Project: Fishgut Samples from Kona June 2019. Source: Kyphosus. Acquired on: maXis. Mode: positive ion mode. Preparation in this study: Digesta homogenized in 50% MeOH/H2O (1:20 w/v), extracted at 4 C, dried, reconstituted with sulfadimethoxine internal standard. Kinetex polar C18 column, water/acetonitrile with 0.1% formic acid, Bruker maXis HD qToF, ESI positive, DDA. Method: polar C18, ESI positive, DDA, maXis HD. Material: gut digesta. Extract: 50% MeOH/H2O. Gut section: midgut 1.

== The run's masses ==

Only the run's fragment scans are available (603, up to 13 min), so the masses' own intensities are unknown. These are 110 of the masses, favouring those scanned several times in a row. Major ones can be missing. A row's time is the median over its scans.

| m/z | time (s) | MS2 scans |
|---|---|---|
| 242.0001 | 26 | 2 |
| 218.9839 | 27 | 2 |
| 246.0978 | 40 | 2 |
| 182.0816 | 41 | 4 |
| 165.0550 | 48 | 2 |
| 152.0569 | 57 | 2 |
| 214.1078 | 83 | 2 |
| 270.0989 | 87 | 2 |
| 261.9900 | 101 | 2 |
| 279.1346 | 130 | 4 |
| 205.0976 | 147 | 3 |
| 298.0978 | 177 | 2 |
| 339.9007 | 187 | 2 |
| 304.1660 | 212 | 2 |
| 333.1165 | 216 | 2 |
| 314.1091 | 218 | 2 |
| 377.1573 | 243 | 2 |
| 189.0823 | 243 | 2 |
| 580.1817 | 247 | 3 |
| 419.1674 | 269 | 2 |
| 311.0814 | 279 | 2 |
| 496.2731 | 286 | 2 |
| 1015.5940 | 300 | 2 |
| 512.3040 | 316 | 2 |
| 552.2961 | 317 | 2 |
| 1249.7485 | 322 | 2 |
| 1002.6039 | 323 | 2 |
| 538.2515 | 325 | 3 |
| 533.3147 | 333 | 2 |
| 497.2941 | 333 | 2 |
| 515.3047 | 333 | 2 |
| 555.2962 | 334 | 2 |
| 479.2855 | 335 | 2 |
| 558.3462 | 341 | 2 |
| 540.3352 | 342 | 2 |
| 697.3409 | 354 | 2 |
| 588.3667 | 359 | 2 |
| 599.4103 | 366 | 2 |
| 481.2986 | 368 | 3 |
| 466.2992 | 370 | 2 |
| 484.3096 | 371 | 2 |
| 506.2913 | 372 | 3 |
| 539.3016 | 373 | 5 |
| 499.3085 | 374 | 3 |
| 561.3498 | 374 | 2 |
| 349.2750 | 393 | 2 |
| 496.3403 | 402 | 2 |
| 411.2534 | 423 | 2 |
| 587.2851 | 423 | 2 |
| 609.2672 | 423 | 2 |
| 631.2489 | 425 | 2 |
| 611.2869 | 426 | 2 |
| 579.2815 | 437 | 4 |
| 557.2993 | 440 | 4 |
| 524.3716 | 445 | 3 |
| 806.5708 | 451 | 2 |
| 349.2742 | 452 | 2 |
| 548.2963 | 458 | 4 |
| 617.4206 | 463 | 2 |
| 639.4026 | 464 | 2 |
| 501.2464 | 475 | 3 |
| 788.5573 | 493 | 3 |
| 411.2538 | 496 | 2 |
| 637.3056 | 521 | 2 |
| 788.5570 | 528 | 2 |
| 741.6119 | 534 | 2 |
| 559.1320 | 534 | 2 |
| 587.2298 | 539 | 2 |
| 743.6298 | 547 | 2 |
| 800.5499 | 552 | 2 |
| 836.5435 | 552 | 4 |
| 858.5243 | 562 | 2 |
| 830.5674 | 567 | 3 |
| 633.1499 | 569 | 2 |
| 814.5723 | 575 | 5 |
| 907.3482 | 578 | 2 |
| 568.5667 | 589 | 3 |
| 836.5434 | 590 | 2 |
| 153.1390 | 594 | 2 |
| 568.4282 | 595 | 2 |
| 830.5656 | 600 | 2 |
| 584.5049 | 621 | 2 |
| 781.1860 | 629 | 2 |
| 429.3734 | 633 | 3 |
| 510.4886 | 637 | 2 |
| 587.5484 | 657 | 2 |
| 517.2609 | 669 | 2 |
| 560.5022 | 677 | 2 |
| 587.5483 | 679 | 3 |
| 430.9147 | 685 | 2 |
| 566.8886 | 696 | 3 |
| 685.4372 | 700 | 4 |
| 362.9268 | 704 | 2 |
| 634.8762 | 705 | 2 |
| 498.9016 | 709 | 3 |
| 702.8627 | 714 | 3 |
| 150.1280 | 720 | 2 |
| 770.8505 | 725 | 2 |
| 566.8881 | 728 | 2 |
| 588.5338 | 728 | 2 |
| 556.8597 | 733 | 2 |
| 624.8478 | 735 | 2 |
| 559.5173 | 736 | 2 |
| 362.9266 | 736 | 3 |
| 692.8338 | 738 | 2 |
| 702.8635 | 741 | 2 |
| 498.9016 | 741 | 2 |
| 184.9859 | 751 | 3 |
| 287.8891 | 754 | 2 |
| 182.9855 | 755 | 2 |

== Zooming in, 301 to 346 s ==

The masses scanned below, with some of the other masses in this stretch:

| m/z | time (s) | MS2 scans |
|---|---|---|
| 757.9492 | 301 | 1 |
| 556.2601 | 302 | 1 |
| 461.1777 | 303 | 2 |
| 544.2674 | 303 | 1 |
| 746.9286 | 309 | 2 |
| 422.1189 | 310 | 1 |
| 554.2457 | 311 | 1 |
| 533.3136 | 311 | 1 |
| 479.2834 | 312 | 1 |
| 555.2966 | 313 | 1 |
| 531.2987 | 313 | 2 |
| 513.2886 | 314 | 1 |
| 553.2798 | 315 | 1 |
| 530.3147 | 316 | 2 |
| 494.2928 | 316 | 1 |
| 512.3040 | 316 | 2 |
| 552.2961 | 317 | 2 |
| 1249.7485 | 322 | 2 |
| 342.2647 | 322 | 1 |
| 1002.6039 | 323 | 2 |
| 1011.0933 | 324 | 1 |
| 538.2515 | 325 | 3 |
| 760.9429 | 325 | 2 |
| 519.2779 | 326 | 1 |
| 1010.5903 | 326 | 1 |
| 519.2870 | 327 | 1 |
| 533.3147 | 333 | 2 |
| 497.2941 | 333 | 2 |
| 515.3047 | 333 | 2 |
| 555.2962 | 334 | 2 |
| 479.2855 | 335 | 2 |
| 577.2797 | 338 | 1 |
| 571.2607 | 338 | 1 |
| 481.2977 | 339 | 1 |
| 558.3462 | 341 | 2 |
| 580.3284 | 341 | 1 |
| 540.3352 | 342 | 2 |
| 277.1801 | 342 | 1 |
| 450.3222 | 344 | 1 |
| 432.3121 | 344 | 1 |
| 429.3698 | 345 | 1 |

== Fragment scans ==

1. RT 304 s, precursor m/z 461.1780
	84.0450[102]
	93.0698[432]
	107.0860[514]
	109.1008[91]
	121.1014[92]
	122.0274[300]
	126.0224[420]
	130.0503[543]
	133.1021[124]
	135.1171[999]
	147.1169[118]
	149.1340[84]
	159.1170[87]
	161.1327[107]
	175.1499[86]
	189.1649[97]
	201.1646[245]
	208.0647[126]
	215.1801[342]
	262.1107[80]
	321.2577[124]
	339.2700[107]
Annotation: By mass alone: 161.1327 C12H17+, 159.1170 C12H15+, 147.1169 C11H15+, 135.1171 C10H15+, 133.1021 C10H13+, 130.0503 C5H8NO3+, 121.1014 C9H13+, 109.1008 C8H13+, 107.0860 C8H11+, 93.0698 C7H9+, 84.0450 C4H6NO+. Formula candidates: C19H29N2O11+ 0.35; C20H33N2O6S2+ 0.13.

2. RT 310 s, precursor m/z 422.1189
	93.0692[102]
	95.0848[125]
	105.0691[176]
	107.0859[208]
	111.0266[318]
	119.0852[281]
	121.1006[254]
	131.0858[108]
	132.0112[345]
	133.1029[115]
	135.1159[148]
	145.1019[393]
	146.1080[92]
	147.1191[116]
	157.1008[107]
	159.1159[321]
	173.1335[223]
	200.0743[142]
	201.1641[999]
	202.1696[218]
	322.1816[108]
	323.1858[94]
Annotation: By mass alone: 173.1335 C13H17+, 157.1008 C12H13+, 145.1019 C11H13+, 131.0858 C10H11+, 121.1006 C9H13+, 119.0852 C9H11+, 107.0859 C8H11+, 95.0848 C7H11+, 93.0692 C7H9+.

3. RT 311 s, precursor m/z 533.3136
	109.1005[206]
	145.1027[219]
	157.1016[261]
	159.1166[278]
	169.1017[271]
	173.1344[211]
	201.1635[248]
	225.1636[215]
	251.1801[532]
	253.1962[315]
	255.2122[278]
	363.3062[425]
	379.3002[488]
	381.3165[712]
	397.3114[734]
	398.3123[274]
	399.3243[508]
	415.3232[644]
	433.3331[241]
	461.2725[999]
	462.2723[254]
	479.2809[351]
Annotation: Tentatively 5b-Cyprinol sulfate, CC(CCCC(CO)COS(=O)(=O)O)C1CCC2C3C(O)CC4CC(O)CCC4(C)C3CC(O)C12C or a related isomer (C27H48O8S, [M+H]+). Confidence 0.62.
Fragment ions:
479.2809: C27H43O5S+ (loss of 3 H2O)
461.2725: C27H41O4S+
415.3232: C24H47O3S+
255.2122: C19H27+
253.1962: C19H25+
251.1801: C19H23+
225.1636: C17H21+
201.1635: C15H21+
169.1017: C13H13+
159.1166: C12H15+
157.1016: C12H13+
109.1005: C8H13+

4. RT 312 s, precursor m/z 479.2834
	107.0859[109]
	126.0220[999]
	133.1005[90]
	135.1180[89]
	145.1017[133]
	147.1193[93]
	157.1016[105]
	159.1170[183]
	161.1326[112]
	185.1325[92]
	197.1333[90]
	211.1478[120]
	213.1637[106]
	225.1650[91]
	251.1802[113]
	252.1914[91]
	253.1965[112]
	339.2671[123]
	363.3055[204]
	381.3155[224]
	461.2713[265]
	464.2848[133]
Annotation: Ion C27H43O5S+, likely [M+H-2H2O]+ of C27H46O7S; structure open. Confidence 0.71.
Fragment ions:
461.2713: C27H41O4S+ (loss of H2O)
381.3155: C27H41O+ (loss of H2O4S)
339.2671: C24H35O+
253.1965: C19H25+
251.1802: C19H23+
225.1650: C17H21+
213.1637: C16H21+
211.1478: C16H19+
197.1333: C15H17+
185.1325: C14H17+
161.1326: C12H17+
159.1170: C12H15+
157.1016: C12H13+
145.1017: C11H13+
135.1180: C10H15+
133.1005: C10H13+
107.0859: C8H11+

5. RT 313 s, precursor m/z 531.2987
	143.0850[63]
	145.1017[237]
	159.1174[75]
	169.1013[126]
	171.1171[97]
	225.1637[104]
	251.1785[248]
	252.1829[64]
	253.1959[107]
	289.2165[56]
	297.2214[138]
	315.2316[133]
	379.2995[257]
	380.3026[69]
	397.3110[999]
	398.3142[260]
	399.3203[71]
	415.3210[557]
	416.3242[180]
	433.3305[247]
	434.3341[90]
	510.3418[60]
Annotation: The ion is C27H47O8S+.

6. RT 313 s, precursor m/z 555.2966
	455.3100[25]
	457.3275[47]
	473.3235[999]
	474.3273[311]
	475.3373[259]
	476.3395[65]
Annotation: Comes out with scan 3, and the two masses fit one molecule, C27H48O8S, as [M+H]+ there and [M+Na]+ here. Going by this scan only: Tentatively CC(CCCC(C)(O)COS(=O)(=O)O)C1CCC2C3C(O)CC4CC(O)CCC4(C)C3CC(O)C12C or a related isomer (C27H48O8S, [M+Na]+). Confidence 0.70.
Fragment ions:
473.3235: C27H46NaO5+ (loss of H2O3S)
457.3275: C27H46NaO4+ (loss of H2O4S)

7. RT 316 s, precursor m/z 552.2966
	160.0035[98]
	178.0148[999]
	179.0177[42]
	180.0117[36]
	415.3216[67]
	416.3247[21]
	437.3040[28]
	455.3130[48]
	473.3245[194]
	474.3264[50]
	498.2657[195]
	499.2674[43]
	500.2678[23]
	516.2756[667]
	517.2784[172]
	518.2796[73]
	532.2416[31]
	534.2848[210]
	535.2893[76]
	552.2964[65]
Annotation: Level 3: related to the [M+Na]+ ion of a known compound, CC(CCC(=O)NC(CCS(=O)(=O)O)C(=O)O)C1CCC2C3C(O)CC4CC(O)CCC4(C)C3CCC12C, with -CO (-27.9949 Da). So [M+Na]+ of C27H47NO7S. Treat the relationship as a lead only.
Fragment ions:
552.2964: precursor
534.2848: C27H45NNaO6S+ (loss of H2O)

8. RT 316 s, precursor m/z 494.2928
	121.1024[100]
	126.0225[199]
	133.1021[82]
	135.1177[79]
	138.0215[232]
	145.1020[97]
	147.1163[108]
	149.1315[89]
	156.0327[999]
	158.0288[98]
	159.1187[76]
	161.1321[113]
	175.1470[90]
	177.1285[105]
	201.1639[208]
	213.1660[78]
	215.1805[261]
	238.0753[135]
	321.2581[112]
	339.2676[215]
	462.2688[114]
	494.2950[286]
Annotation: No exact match. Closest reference: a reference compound, CC(CCC(=O)NC(CCS(=O)(=O)O)C(=O)O)C1CCC2C3C(O)CC4CC(O)CCC4(C)C3CCC12C ([M+H-2H2O]+ 522.2884), shifted by -27.9949 (-CO). That gives C27H44NO5S+. Treat the relationship as a lead only.
Fragment ions:
494.2950: precursor
339.2676: C24H35O+
321.2581: C24H33+
238.0753: C8H16NO5S+
215.1805: C16H23+
201.1639: C15H21+
177.1285: C12H17O+
161.1321: C12H17+
156.0327: C3H10NO4S+
147.1163: C11H15+
145.1020: C11H13+
138.0215: C3H8NO3S+
135.1177: C10H15+
133.1021: C10H13+
121.1024: C9H13+

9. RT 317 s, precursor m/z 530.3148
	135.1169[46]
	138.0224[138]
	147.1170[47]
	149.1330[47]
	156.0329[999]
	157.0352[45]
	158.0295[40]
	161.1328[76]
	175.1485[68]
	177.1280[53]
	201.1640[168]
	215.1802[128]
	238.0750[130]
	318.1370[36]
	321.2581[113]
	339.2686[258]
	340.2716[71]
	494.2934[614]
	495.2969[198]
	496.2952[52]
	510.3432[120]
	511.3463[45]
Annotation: Appears at about the same time as scan 7, and together they fit one molecule, C27H47NO7S, as [M+Na]+ there and [M+H]+ here. So this ion is probably C27H48NO7S+.
Fragment ions:
494.2934: C27H44NO5S+ (loss of 2 H2O)
339.2686: C24H35O+
321.2581: C24H33+
318.1370: C14H24NO5S+
238.0750: C8H16NO5S+
215.1802: C16H23+
201.1640: C15H21+
177.1280: C12H17O+
175.1485: C13H19+
161.1328: C12H17+
158.0295: C2H8NO7+
156.0329: C3H10NO4S+
149.1330: C11H17+
147.1170: C11H15+
138.0224: C3H8NO3S+
135.1169: C10H15+

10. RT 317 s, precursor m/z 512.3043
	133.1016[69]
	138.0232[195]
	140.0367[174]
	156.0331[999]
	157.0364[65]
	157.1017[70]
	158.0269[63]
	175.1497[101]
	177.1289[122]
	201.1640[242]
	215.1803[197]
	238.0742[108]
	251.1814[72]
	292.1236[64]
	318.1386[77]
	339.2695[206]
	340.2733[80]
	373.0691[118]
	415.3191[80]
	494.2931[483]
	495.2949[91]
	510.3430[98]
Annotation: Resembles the [M+H-H2O]+ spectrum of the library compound (CC(CCC(=O)NC(CCS(=O)(=O)O)C(=O)O)C1CCC2C3C(O)CC4CC(O)CCC4(C)C3CCC12C, m/z 540.2990); the precursor differs by -CO. Ion formula C27H46NO6S+. The scaffold is a hypothesis.
Fragment ions:
494.2931: C27H44NO5S+ (loss of H2O)
339.2695: C24H35O+
318.1386: C14H24NO5S+
238.0742: C8H16NO5S+
215.1803: C16H23+
201.1640: C15H21+
158.0269: C6H8NO2S+
156.0331: C3H10NO4S+
133.1016: C10H13+

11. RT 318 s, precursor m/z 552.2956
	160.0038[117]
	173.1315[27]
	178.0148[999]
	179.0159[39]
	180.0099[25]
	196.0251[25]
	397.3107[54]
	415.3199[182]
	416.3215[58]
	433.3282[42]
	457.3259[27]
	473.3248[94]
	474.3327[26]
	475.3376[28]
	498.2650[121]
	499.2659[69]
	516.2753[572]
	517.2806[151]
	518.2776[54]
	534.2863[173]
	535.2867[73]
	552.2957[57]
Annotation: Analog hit: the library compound | CC(CCC(=O)NC(CCS(=O)(=O)O)C(=O)O)C1CCC2C3C(O)CC4CC(O)CCC4(C)C3CCC12C | [M+Na]+ | delta -27.9949 | -CO. Likely C27H47NO7S, observed as [M+Na]+. The link is tentative.
Fragment ions:
552.2957: precursor
534.2863: C27H45NNaO6S+ (loss of H2O)
196.0251: C8H6NO5+
180.0099: C6H7NNaO2S+

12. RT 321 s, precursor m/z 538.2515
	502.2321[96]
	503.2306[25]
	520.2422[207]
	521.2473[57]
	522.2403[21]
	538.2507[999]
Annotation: Mass differences fit H2O to 520.2422, 2 H2O to 502.2321.

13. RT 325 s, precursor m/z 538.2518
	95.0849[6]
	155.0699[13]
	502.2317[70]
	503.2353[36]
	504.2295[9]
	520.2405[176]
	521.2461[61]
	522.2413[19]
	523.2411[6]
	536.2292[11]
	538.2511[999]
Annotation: Mass differences fit H2O to 520.2405, 2 H2O to 502.2317. Formula candidates: C23H40NO13+ 0.74. The first would be C23H39NO13 as [M+H]+. Assuming C23H40NO13+: assigned product ions: 520.2405 C23H38NO12+, 502.2317 C23H36NO11+, 155.0699 C8H11O3+.

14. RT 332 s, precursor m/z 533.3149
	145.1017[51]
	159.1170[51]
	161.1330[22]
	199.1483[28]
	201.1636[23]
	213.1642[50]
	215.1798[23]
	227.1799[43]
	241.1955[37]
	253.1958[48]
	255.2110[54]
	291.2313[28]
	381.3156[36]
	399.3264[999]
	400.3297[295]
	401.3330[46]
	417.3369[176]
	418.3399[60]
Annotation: The ion is C27H49O8S+.

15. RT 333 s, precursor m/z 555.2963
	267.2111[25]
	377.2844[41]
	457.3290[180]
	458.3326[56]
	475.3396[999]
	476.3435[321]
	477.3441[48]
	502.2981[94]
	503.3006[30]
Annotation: Ion C27H48NaO8S+, likely [M+Na]+ of C27H48O8S; structure open. Confidence 0.99.
Fragment ions:
475.3396: C27H48NaO5+ (loss of SO3)
457.3290: C27H46NaO4+ (loss of H2O4S)

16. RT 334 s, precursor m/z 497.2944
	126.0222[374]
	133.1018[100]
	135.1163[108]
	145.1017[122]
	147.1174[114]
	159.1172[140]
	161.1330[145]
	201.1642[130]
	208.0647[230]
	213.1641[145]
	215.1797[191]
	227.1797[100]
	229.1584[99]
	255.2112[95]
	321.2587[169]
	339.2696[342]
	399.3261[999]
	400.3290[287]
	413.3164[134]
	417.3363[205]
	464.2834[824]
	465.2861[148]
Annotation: Likely 5b-Cyprinol sulfate, CC(CCCC(CO)COS(=O)(=O)O)C1CCC2C3C(O)CC4CC(O)CCC4(C)C3CC(O)C12C or a close isomer (C27H48O8S, [M+H-2H2O]+). A better scan would help confirm this. Confidence 0.87.
Fragment ions:
417.3363: C27H45O3+ (loss of SO3)
399.3261: C27H43O2+ (loss of H2O4S)
339.2696: C24H35O+
321.2587: C24H33+
255.2112: C19H27+
229.1584: C16H21O+
227.1797: C17H23+
215.1797: C16H23+
213.1641: C16H21+
201.1642: C15H21+
161.1330: C12H17+
159.1172: C12H15+
147.1174: C11H15+
145.1017: C11H13+
135.1163: C10H15+
133.1018: C10H13+

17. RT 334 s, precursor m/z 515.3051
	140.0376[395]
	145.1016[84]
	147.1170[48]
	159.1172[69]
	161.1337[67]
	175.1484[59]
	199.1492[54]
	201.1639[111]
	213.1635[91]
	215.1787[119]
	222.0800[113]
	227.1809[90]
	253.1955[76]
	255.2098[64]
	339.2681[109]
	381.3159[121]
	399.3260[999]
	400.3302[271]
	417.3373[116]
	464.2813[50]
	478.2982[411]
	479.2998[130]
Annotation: Appears at about the same time as scan 16, and the two masses fit one molecule, C27H48O8S, as [M+H-2H2O]+ there and [M+H-H2O]+ here. The ion is then C27H47O7S+.

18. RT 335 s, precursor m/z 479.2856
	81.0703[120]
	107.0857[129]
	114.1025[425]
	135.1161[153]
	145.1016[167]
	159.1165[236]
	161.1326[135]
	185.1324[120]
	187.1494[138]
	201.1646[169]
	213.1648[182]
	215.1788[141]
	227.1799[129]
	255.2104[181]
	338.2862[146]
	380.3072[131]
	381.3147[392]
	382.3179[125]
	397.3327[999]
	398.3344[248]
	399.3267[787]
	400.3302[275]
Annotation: Ion C27H43O5S+, likely [M+H-2H2O]+ of C27H46O7S; structure open. Confidence 0.78. Class: Steroids and steroid derivatives.
Fragment ions:
399.3267: C27H43O2+ (loss of SO3)
381.3147: C27H41O+ (loss of H2O4S)
380.3072: C27H40O+•
255.2104: C19H27+
227.1799: C17H23+
215.1788: C16H23+
213.1648: C16H21+
201.1646: C15H21+
187.1494: C14H19+
185.1324: C14H17+
161.1326: C12H17+
159.1165: C12H15+
145.1016: C11H13+
135.1161: C10H15+
107.0857: C8H11+
81.0703: C6H9+

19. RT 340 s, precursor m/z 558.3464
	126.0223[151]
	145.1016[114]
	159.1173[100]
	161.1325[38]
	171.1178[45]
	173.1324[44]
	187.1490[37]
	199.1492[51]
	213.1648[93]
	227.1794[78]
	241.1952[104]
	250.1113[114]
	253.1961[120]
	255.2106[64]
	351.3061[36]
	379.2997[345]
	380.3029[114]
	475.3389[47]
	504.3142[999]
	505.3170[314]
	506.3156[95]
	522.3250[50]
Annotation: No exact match. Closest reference: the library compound, CC(CCC(O)C(C)C(=O)NCCS(=O)(=O)O)C1CCC2C3C(O)CC4CC(O)CCC4(C)C3CC(O)C12C ([M+H-H2O]+ 556.3303), shifted by +2.0157 (+H2). Ion formula C29H52NO7S+. The link is tentative.
Fragment ions:
522.3250: C29H48NO5S+ (loss of 2 H2O)
506.3156: C25H48NO7S+ (loss of C4H4)
504.3142: C29H46NO4S+ (loss of 3 H2O)
379.2997: C27H39O+
351.3061: C26H39+
255.2106: C19H27+
253.1961: C19H25+
250.1113: C10H20NO4S+
241.1952: C18H25+
227.1794: C17H23+
213.1648: C16H21+
199.1492: C15H19+
187.1490: C14H19+
173.1324: C13H17+
171.1178: C13H15+
161.1325: C12H17+
159.1173: C12H15+
145.1016: C11H13+
126.0223: C2H8NO3S+

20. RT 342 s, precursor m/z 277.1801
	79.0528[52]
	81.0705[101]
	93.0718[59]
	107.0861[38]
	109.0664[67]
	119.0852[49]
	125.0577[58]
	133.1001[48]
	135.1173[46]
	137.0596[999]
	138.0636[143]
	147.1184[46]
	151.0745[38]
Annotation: The ion is C17H25O3+. A better scan would help confirm this. Confidence 0.97.
Fragment ions:
137.0596: C8H9O2+
135.1173: C10H15+
119.0852: C9H11+
81.0705: C6H9+

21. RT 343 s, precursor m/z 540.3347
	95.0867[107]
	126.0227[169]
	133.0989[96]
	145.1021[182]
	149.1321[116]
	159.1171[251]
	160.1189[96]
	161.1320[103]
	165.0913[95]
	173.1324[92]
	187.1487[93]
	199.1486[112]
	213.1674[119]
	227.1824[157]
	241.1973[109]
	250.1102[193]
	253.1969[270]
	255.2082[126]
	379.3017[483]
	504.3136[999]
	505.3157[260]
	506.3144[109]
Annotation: The ion is C29H50NO6S+. Confidence 0.96.
Candidates for C29H51NO7S [M+H-H2O]+, with the chance of each:
CC(CCCC(C)C1CCC2C3C(O)CC4CC(O)CCC4(C)C3CC(O)C12C)C(=O)NCCS(=O)(=O)O: 30%
CC(CCCC(C)C1CCC2C3C(O)CC4CC(O)CC(O)C4(C)C3CCC12C)C(=O)NCCS(=O)(=O)O: 3%
none of these: 67%
Fragment ions:
504.3136: C29H46NO4S+ (loss of 2 H2O)
253.1969: C19H25+
250.1102: C10H20NO4S+
227.1824: C14H27S+
213.1674: C13H25S+
199.1486: C15H19+
187.1487: C14H19+
173.1324: C13H17+
165.0913: C10H13O2+
161.1320: C12H17+
159.1171: C12H15+
149.1321: C11H17+
145.1021: C11H13+
126.0227: C2H8NO3S+
95.0867: C7H11+

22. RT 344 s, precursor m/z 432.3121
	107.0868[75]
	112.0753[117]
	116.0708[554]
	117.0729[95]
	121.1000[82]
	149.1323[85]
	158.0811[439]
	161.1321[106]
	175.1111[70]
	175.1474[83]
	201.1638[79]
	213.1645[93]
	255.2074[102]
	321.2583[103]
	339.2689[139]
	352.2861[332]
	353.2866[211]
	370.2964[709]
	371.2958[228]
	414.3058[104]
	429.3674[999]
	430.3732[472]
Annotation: The ion is C26H42NO4+.

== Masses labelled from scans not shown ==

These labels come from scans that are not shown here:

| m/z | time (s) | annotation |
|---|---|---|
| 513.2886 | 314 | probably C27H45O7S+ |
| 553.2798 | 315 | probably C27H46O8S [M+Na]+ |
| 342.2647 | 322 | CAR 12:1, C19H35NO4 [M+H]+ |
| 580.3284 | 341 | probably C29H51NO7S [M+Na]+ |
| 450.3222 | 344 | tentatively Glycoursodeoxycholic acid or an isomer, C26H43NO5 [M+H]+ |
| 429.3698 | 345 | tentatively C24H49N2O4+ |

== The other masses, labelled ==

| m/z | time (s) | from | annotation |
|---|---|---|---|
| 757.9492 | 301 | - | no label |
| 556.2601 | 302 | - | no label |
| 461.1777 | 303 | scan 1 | no label |
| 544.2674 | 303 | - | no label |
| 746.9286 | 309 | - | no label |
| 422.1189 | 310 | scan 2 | no label |
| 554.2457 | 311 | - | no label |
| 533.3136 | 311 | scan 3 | tentatively 5b-Cyprinol sulfate or an isomer, C27H48O8S [M+H]+ |
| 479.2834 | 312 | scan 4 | probably C27H46O7S [M+H-2H2O]+ |
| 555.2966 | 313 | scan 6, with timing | tentatively CC(CCCC(C)(O)COS(=O)(=O)O)C1CCC2C3C(O)CC4CC(O)CCC4(C)C3CC(O)C12C or an isomer, C27H48O8S [M+Na]+, though it may just be [M+Na]+ of the molecule that gives 533.3136 (tentatively 5b-Cyprinol sulfate or an isomer) |
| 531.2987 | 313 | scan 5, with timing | probably [M+H]+ of the molecule that gives 553.2798 (C27H46O8S) |
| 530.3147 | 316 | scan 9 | probably C27H47NO7S [M+H]+ |
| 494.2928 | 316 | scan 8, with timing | probably [M+H-2H2O]+ of the molecule that gives 530.3147 (C27H47NO7S) |
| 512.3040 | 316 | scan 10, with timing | probably [M+H-H2O]+ of the molecule that gives 530.3147 (C27H47NO7S) |
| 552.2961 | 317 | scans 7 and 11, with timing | probably [M+Na]+ of the molecule that gives 530.3147 (C27H47NO7S) |
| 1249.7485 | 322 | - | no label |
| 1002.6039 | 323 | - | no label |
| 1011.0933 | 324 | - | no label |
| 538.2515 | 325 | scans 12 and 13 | no label |
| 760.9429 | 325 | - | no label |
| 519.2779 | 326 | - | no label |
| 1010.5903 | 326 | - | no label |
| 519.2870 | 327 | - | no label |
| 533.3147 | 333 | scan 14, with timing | probably [M+H]+ of the molecule that gives 555.2962 (C27H48O8S) |
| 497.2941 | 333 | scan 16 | likely 5b-Cyprinol sulfate or an isomer, C27H48O8S [M+H-2H2O]+ |
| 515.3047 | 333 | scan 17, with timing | probably [M+H-H2O]+ of the molecule that gives 497.2941 (likely 5b-Cyprinol sulfate or an isomer) |
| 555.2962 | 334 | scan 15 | probably C27H48O8S [M+Na]+ |
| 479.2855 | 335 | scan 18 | probably C27H46O7S [M+H-2H2O]+ |
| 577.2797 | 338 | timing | probably [M+2Na-H]+ of the molecule that gives 555.2962 (C27H48O8S) |
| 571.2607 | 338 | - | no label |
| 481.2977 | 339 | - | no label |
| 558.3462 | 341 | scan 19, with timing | probably [M+H]+ of the molecule that gives 580.3284 (C29H51NO7S) |
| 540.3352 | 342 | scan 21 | C29H50NO6S+ |
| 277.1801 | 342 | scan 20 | probably C17H25O3+ |
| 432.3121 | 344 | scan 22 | probably C26H42NO4+ |

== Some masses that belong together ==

- At 315 s, 2 masses probably come from one molecule, C27H46O8S: 553.2798 [M+Na]+ and 531.2987 [M+H]+.
- At 316 s, 4 masses probably come from one molecule, C27H47NO7S: 530.3147 [M+H]+, 552.2961 [M+Na]+, 512.3040 [M+H-H2O]+ and 494.2928 [M+H-2H2O]+.
- At 333 s, 2 masses probably come from one molecule, likely 5b-Cyprinol sulfate or an isomer (C27H48O8S): 497.2941 [M+H-2H2O]+ and 515.3047 [M+H-H2O]+.
- At 334 s, 3 masses probably come from one molecule, C27H48O8S: 555.2962 [M+Na]+, 533.3147 [M+H]+ and 577.2797 [M+2Na-H]+.
- At 341 s, 2 masses probably come from one molecule, C29H51NO7S: 580.3284 [M+Na]+ and 558.3462 [M+H]+.